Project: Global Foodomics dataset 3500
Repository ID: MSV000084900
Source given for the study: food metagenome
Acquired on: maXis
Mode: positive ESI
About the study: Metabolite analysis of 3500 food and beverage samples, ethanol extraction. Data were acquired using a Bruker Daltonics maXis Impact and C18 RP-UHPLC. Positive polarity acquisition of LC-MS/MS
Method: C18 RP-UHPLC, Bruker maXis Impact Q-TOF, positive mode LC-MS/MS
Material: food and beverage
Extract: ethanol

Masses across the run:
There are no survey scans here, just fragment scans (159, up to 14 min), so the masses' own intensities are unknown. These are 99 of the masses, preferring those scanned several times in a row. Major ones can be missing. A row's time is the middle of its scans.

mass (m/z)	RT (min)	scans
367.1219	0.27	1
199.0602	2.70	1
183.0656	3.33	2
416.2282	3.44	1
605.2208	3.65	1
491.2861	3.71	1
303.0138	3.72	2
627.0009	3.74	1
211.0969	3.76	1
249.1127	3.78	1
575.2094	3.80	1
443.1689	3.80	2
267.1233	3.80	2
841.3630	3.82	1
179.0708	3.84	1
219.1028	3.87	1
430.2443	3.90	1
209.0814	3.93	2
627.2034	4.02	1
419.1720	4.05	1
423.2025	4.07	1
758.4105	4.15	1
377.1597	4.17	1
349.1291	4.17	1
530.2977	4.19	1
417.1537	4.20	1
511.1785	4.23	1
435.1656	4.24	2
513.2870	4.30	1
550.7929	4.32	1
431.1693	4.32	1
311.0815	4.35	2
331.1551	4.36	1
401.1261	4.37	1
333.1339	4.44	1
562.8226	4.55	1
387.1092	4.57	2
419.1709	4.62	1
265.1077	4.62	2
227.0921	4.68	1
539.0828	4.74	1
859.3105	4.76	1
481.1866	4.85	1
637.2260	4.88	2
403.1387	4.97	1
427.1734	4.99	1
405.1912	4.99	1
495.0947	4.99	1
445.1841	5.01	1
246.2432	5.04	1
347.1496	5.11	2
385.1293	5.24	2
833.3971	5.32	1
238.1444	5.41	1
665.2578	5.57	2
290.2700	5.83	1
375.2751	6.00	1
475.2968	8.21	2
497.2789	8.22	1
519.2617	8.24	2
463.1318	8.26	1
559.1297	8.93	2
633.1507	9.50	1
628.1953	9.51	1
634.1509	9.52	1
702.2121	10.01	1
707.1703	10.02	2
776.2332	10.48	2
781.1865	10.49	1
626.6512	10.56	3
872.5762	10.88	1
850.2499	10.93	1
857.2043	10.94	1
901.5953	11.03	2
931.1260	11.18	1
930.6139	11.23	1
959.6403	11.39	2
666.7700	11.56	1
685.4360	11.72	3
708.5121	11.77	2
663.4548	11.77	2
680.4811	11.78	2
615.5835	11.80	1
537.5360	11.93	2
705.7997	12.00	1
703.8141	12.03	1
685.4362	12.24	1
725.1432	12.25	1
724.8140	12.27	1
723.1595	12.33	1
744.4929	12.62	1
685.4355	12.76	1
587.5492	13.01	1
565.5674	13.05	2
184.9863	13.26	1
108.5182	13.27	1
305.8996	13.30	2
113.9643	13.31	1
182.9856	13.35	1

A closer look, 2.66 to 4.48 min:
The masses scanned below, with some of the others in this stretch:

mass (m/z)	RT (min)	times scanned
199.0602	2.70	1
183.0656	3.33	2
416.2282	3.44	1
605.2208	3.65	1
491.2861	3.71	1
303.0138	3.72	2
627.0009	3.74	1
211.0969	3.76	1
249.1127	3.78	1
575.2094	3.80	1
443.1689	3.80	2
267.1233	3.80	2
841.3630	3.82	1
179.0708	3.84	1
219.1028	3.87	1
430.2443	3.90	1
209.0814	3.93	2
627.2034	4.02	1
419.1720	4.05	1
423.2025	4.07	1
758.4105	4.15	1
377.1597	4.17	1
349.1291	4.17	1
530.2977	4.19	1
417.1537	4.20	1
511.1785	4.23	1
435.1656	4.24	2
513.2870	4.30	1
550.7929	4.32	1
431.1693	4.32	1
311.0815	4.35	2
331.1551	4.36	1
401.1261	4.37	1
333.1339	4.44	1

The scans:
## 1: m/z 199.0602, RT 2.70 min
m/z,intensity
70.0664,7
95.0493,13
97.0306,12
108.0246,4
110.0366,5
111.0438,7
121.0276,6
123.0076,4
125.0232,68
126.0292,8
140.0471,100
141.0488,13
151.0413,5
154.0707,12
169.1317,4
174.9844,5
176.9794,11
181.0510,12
[M+H]+ of C9H10O5; probably Syringic acid, COc1cc(C(=O)O)cc(OC)c1O or a near isomer. Confidence 0.72. Class: Benzene and substituted derivatives.
Peaks: 95.0493 C6H7O+; 111.0438 C6H7O2+; 125.0232 C6H5O3+; 140.0471 C7H8O3+•; 181.0510 C9H9O4+
Chance of each structure for C9H10O5 [M+H]+: Syringic acid, COc1cc(C(=O)O)cc(OC)c1O: 0.36; other: 0.64

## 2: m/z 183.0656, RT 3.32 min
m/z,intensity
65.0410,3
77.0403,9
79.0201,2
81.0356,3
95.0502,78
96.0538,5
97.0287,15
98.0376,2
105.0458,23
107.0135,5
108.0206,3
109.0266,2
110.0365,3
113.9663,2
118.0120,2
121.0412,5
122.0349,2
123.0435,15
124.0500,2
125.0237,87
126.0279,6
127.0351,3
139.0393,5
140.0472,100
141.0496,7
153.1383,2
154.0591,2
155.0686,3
Tentatively Syringaldehyde, COc1cc(C=O)cc(OC)c1O or a related isomer (C9H10O4, [M+H]+). Confidence 0.62. Class: Phenols.
Peaks: 95.0502 C6H7O+; 97.0287 C5H5O2+; 123.0435 C7H7O2+; 125.0237 C6H5O3+; 139.0393 C7H7O3+; 140.0472 C7H8O3+•
Chance of each structure for C9H10O4 [M+H]+: Syringaldehyde, COc1cc(C=O)cc(OC)c1O: 0.38; other: 0.62

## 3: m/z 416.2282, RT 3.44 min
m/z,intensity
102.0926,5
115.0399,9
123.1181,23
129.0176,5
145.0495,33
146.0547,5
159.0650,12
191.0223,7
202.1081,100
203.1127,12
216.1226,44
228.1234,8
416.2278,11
C20H34NO8+; most likely C20H33NO8 as [M+H]+. No structure assigned. This scan alone may not settle the call. Confidence 0.89.
Peaks: 115.0399 C5H7O3+; 123.1181 C9H15+; 129.0176 C5H5O4+; 145.0495 C6H9O4+; 159.0650 C7H11O4+; 202.1081 C9H16NO4+; 216.1226 C10H18NO4+; 228.1234 C11H18NO4+; 416.2278 precursor

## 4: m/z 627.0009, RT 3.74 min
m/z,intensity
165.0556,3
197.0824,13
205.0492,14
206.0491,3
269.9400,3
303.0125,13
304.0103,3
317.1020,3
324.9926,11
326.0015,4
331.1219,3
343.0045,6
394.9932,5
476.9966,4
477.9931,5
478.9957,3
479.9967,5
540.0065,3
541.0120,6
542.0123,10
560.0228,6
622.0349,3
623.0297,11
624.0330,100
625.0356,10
Ion formula C28H12NaO16+; adduct and structure open. Another ion of the same compound would help confirm this. Some main peaks are unassigned, so the spectrum may be mixed.

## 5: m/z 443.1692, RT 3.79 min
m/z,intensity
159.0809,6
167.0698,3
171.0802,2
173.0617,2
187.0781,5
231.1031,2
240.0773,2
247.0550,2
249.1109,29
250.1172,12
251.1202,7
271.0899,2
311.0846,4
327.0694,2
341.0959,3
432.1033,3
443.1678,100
Ion formula probably C22H28NaO8+. Confidence 0.73.
Peaks: 159.0809 C11H11O+; 167.0698 C9H11O3+; 171.0802 C12H11O+; 231.1031 C14H15O3+; 249.1109 C12H18NaO4+; 443.1678 precursor

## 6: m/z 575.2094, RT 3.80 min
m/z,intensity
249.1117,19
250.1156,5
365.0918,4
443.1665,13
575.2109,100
[M+Na]+ of C27H36O12; probably Lyoniside, COc1cc(C2c3c(cc(OC)c(O)c3OC)CC(CO)C2COC2OCC(O)C(O)C2O)cc(OC)c1O or a near isomer. Confidence 0.78. Class: Lignan glycosides.
Peaks: 443.1665 C22H28NaO8+; 575.2109 precursor
Chance of each structure for C27H36O12 [M+Na]+: Lyoniside, COc1cc(C2c3c(cc(OC)c(O)c3OC)CC(CO)C2COC2OCC(O)C(O)C2O)cc(OC)c1O: 0.28; COc1cc(C2c3c(cc(OC)c(OC4OCC(O)C(O)C4O)c3OC)CC(CO)C2CO)cc(OC)c1O: 0.04; COc1cc(C2c3c(cc(OC)c(O)c3OC)CC(CO)C2COC2OC(CO)C(O)C2O)cc(OC)c1O: 0.03; other: 0.65

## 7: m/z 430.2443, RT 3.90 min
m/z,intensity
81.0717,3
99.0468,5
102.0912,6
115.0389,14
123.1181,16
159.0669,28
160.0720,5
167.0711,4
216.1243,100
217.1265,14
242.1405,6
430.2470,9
Likely COC(=O)CCC(=O)OCCN1C(C)(C)CC(OC(=O)CCC(=O)OC)CC1(C)C (C21H35NO8, [M+H]+). Confidence 0.78. Class: Carboxylic acids and derivatives.
Peaks: 102.0912 C5H12NO+; 115.0389 C5H7O3+ (piece *C(=O)CCC(=O)OC); 123.1181 C9H15+; 167.0711 C9H11O3+; 216.1243 C10H18NO4+; 242.1405 C12H20NO4+; 430.2470 precursor
Chance of each structure for C21H35NO8 [M+H]+: COC(=O)CCC(=O)OCCN1C(C)(C)CC(OC(=O)CCC(=O)OC)CC1(C)C: 0.78; other: 0.22

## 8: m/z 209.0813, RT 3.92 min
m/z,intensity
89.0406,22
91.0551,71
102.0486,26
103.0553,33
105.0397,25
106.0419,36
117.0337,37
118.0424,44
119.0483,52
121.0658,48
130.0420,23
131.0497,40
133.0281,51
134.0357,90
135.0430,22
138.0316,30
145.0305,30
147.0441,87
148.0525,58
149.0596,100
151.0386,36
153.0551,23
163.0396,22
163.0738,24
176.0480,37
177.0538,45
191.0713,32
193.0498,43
Ion formula C11H13O4+; adduct and structure open. Confidence 1.00.
Peaks: 91.0551 C7H7+; 103.0553 C8H7+; 106.0419 C7H6O+•; 117.0337 C8H5O+; 118.0424 C8H6O+•; 121.0658 C8H9O+; 130.0420 C9H6O+•; 131.0497 C9H7O+; 133.0281 C8H5O2+; 134.0357 C8H6O2+•; 138.0316 C7H6O3+•; 147.0441 C9H7O2+; 148.0525 C9H8O2+•; 149.0596 C9H9O2+; 151.0386 C8H7O3+; 153.0551 C8H9O3+; 163.0396 C9H7O3+; 176.0480 C10H8O3+•; 191.0713 C11H11O3+; 193.0498 C10H9O4+
Chance of each structure for C11H12O4 [M+H]+: Sinapaldehyde, COc1cc(C=CC=O)cc(OC)c1O: 0.15; other: 0.85

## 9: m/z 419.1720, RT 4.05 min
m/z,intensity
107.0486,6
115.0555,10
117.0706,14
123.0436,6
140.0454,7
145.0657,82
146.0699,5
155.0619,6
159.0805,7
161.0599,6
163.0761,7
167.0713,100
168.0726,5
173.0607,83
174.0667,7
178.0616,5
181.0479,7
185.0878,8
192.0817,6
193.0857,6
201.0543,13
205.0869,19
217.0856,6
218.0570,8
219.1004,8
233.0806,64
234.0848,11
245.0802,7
[M+H]+ of C22H26O8; best candidate, uncertain: syringaresinol, COc1cc(C2OCC3C(c4cc(OC)c(O)c(OC)c4)OCC23)cc(OC)c1O. Confidence 0.58. Class: Furanoid lignans.
Peaks: 107.0486 C7H7O+; 117.0706 C9H9+; 123.0436 C7H7O2+; 145.0657 C10H9O+; 159.0805 C11H11O+; 161.0599 C10H9O2+; 163.0761 C10H11O2+; 167.0713 C9H11O3+; 173.0607 C11H9O2+; 193.0857 C11H13O3+; 201.0543 C12H9O3+; 205.0869 C12H13O3+; 217.0856 C13H13O3+; 233.0806 C13H13O4+; 245.0802 C14H13O4+
Chance of each structure for C22H26O8 [M+H]+: syringaresinol, COc1cc(C2OCC3C(c4cc(OC)c(O)c(OC)c4)OCC23)cc(OC)c1O: 0.58; other: 0.42

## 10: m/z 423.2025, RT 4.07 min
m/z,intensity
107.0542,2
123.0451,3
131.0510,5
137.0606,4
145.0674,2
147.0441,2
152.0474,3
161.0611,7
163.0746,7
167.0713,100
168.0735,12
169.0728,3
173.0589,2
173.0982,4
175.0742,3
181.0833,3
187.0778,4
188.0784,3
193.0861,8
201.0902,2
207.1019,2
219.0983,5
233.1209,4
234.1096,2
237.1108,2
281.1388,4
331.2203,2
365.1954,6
Tentatively Sevadicin, CC(NC(=O)C(N)Cc1ccccc1)C(=O)NC(Cc1c[nH]c2ccccc12)C(=O)O or a related isomer (C23H26N4O4, [M+H]+). Confidence 0.58. Class: Carboxylic acids and derivatives. This scan alone may not settle the call.
Peaks: 167.0713 C9H11O3+; 193.0861 C11H13O3+; 281.1388 C16H17N4O+

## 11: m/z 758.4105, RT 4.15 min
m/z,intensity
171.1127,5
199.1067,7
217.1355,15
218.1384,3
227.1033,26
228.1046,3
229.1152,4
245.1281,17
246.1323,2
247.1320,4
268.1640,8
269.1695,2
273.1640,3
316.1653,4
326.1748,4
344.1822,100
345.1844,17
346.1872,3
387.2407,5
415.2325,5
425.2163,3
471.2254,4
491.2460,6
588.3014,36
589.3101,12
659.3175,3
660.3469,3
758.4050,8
C37H56N7O10+; most likely C37H55N7O10 as [M+H]+. No structure assigned. Confidence 0.88. Class: Carboxylic acids and derivatives.
Peaks: 171.1127 C8H15N2O2+; 245.1281 C14H17N2O2+; 589.3101 C31H45N2O9+; 758.4050 precursor
Chance of each structure for C37H55N7O10 [M+H]+: CC(NC(=O)C(N)C(C)C)C(=O)N1CCCC1C(=O)NC(Cc1ccccc1)C(=O)N1CCCC1C(=O)NC(CCC(=O)O)C(=O)NC(C(=O)O)C(C)C (in silico): 0.22; other: 0.78

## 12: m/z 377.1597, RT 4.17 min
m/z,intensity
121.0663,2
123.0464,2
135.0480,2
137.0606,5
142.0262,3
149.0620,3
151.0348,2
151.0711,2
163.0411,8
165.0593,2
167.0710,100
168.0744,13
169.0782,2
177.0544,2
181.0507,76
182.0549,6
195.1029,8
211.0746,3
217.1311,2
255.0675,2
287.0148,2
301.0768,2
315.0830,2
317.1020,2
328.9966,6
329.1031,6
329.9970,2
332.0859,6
C20H25O7+; most likely C20H24O7 as [M+H]+. No structure assigned. Confidence 0.95.
Peaks: 137.0606 C8H9O2+; 167.0710 C9H11O3+; 181.0507 C9H9O4+; 195.1029 C11H15O3+; 329.1031 C18H17O6+

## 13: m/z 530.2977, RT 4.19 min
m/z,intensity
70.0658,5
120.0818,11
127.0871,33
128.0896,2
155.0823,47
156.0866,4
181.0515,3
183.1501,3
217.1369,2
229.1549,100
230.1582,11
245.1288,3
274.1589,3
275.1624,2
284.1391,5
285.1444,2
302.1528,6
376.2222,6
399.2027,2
C27H40N5O6+; most likely C27H39N5O6 as [M+H]+. No structure assigned. Confidence 1.00. Class: Polypeptides.
Peaks: 70.0658 C4H8N+; 120.0818 C8H10N+; 127.0871 C6H11N2O+; 155.0823 C7H11N2O2+; 229.1549 C11H21N2O3+; 284.1391 C16H18N3O2+
Chance of each structure for C27H39N5O6 [M+H]+: CCC(C)C(NC(=O)C1CCCN1C(=O)C(Cc1ccccc1)NC(=O)C1CCCN1C(=O)CN)C(=O)O: 0.49; CC(C)CC(NC(=O)C1CCCN1C(=O)C(Cc1ccccc1)NC(=O)C1CCCN1C(=O)CN)C(=O)O: 0.21; other: 0.30

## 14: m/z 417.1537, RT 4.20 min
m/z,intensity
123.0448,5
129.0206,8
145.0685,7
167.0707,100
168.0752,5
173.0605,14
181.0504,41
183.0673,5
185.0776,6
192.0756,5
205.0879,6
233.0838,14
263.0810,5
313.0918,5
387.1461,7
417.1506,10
Ion formula C22H25O8+; adduct and structure open. Confidence 0.99. Class: Furanoid lignans.
Peaks: 123.0448 C7H7O2+; 167.0707 C9H11O3+; 173.0605 C11H9O2+; 181.0504 C9H9O4+; 313.0918 C14H17O8+; 387.1461 C21H23O7+; 417.1506 precursor
Chance of each structure for C22H26O9 [M+H-H2O]+: Ciwujiatone, COc1cc(C(=O)C2COC(c3cc(OC)c(O)c(OC)c3)C2CO)cc(OC)c1O: 0.34; other: 0.66

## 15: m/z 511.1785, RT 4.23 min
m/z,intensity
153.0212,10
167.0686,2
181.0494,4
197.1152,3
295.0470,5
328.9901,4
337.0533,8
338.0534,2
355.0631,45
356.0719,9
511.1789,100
C22H32NaO12+; most likely C22H32O12 as [M+Na]+. No structure assigned. Confidence 0.95.
Peaks: 167.0686 C7H12NaO3+; 181.0494 C9H9O4+; 197.1152 C9H18NaO3+; 295.0470 C13H11O8+; 337.0533 C13H14NaO9+; 355.0631 C13H16NaO10+; 356.0719 C13H17NaO10+•; 511.1789 precursor
Chance of each structure for C22H32O12 [M+Na]+: CCCCC(OC1OC(COC(=O)c2cc(O)c(O)c(O)c2)C(O)C(O)C1O)C(C)CC(=O)O: 0.50; other: 0.50

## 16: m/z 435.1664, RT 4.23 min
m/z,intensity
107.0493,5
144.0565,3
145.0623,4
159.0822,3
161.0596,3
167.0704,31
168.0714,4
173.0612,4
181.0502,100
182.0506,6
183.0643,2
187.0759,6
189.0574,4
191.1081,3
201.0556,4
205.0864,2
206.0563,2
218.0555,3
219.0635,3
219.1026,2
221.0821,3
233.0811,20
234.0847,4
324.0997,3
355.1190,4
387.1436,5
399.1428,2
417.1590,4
C22H27O9+; most likely C22H26O9 as [M+H]+. No structure assigned. Confidence 0.96. Class: Furanoid lignans.
Peaks: 107.0493 C7H7O+; 167.0704 C9H11O3+; 181.0502 C9H9O4+; 187.0759 C12H11O2+; 201.0556 C12H9O3+; 233.0811 C13H13O4+; 387.1436 C21H23O7+
Chance of each structure for C22H26O9 [M+H]+: Ciwujiatone, COc1cc(C(=O)C2COC(c3cc(OC)c(O)c(OC)c3)C2CO)cc(OC)c1O: 0.45; COc1cc(C2OCC3C2COC3(O)c2cc(OC)c(O)c(OC)c2)cc(OC)c1O (in silico): 0.03; other: 0.52

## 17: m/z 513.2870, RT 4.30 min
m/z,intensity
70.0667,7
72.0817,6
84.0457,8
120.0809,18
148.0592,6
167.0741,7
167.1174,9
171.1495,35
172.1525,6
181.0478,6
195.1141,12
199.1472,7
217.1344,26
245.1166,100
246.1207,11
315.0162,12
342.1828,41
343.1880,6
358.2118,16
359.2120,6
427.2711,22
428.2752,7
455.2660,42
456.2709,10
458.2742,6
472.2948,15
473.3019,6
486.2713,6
Small ions: 120.0809 C8H10N+, 72.0817 C4H10N+.

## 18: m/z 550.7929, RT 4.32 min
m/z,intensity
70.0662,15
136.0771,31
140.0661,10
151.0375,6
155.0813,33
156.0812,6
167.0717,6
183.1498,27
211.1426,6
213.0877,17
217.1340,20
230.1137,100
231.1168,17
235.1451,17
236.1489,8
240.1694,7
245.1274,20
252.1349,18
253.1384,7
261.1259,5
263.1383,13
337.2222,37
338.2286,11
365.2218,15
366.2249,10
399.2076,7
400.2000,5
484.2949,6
Small ions: 156.0812 C11H10N+, 70.0662 C4H8N+.

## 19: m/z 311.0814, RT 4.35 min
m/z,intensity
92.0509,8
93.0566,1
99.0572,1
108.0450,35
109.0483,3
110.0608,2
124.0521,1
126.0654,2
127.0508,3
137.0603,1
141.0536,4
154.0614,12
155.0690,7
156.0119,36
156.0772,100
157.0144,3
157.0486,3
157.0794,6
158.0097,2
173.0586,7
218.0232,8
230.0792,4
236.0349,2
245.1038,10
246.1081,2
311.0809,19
Likely Sulfadimethoxine, COc1cc(NS(=O)(=O)c2ccc(N)cc2)nc(OC)n1 (C12H14N4O4S, [M+H]+). Confidence 0.79. Class: Benzene and substituted derivatives.
Peaks: 108.0450 C6H6NO+; 154.0614 C6H8N3O2+ (piece *Nc1cc(OC)nc(OC)n1); 156.0119 C6H6NO2S+ (piece *S(=O)(=O)c1ccc(N)cc1); 156.0772 C6H10N3O2+ (piece *Nc1cc(OC)nc(OC)n1); 218.0232 C6H8N3O4S+ (piece *S(=O)(=O)Nc1cc(OC)nc(OC)n1); 245.1038 C12H13N4O2+; 311.0809 precursor
Chance of each structure for C12H14N4O4S [M+H]+: Sulfadimethoxine, COc1cc(NS(=O)(=O)c2ccc(N)cc2)nc(OC)n1: 0.79; sulphamoprine, COc1cc(OC)nc(NS(=O)(=O)c2ccc(N)cc2)n1: 0.09; Sulfadoxine, COc1ncnc(NS(=O)(=O)c2ccc(N)cc2)c1OC: 0.05; other: 0.07

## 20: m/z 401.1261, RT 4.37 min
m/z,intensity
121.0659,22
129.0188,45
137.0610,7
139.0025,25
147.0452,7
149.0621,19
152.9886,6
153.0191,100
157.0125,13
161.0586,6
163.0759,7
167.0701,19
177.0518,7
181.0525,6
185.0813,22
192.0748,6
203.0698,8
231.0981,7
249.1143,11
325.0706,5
Small ions: 137.0610 C8H9O2+, 121.0659 C8H9O+.

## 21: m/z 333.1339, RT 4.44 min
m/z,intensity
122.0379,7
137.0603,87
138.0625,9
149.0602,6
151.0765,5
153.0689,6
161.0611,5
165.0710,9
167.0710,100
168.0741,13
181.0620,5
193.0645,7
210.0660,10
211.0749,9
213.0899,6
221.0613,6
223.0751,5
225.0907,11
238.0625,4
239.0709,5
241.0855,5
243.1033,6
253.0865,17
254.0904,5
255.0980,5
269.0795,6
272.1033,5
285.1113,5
Ion formula probably C18H21O6+. Another ion of the same compound would help confirm this. Confidence 0.60.
Peaks: 137.0603 C8H9O2+; 149.0602 C9H9O2+; 151.0765 C9H11O2+; 165.0710 C13H9+; 167.0710 C9H11O3+; 211.0749 C14H11O2+; 221.0613 C15H9O2+; 223.0751 C15H11O2+; 225.0907 C15H13O2+; 239.0709 C15H11O3+; 241.0855 C15H13O3+; 243.1033 C15H15O3+; 253.0865 C16H13O3+; 285.1113 C17H17O4+

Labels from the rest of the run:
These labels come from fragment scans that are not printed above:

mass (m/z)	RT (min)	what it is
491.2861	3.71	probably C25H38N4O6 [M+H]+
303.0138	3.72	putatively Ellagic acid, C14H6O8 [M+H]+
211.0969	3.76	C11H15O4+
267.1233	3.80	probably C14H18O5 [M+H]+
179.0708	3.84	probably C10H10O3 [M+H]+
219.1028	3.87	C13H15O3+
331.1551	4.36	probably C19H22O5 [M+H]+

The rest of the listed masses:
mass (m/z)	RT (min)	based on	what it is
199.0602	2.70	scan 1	likely Syringic acid or an isomer, C9H10O5 [M+H]+
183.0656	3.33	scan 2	tentatively Syringaldehyde or an isomer, C9H10O4 [M+H]+
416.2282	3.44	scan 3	probably C20H33NO8 [M+H]+
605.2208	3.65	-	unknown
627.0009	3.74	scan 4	probably C28H12NaO16+ (the spectrum may be mixed)
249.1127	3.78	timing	probably [M+H-H2O]+ of the molecule that gives 267.1233 (C14H18O5)
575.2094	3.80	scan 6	likely Lyoniside or an isomer, C27H36O12 [M+Na]+
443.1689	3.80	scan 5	tentatively C22H28NaO8+
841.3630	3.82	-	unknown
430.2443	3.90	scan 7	likely COC(=O)CCC(=O)OCCN1C(C)(C)CC(OC(=O)CCC(=O)OC)CC1(C)C, C21H35NO8 [M+H]+, usually a lab contaminant
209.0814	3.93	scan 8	C11H13O4+
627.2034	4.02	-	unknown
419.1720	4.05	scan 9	tentatively syringaresinol, C22H26O8 [M+H]+
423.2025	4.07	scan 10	tentatively Sevadicin or an isomer, C23H26N4O4 [M+H]+
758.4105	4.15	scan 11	probably C37H55N7O10 [M+H]+
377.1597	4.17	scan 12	probably C20H24O7 [M+H]+
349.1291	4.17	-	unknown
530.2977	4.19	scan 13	probably C27H39N5O6 [M+H]+
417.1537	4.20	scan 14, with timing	probably [M+H-H2O]+ of the molecule that gives 435.1656 (C22H26O9)
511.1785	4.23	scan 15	probably C22H32O12 [M+Na]+
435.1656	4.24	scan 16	probably C22H26O9 [M+H]+
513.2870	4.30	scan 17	unknown
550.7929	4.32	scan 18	unknown
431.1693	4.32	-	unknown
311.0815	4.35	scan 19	likely Sulfadimethoxine, C12H14N4O4S [M+H]+, often an added standard
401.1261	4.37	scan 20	unknown
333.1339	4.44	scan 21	tentatively C18H21O6+

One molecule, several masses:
- At 3.80 min, 2 masses probably come from one molecule, C14H18O5: 267.1233 [M+H]+ and 249.1127 [M+H-H2O]+.
- At 4.24 min, 2 masses probably come from one molecule, C22H26O9: 435.1656 [M+H]+ and 417.1537 [M+H-H2O]+.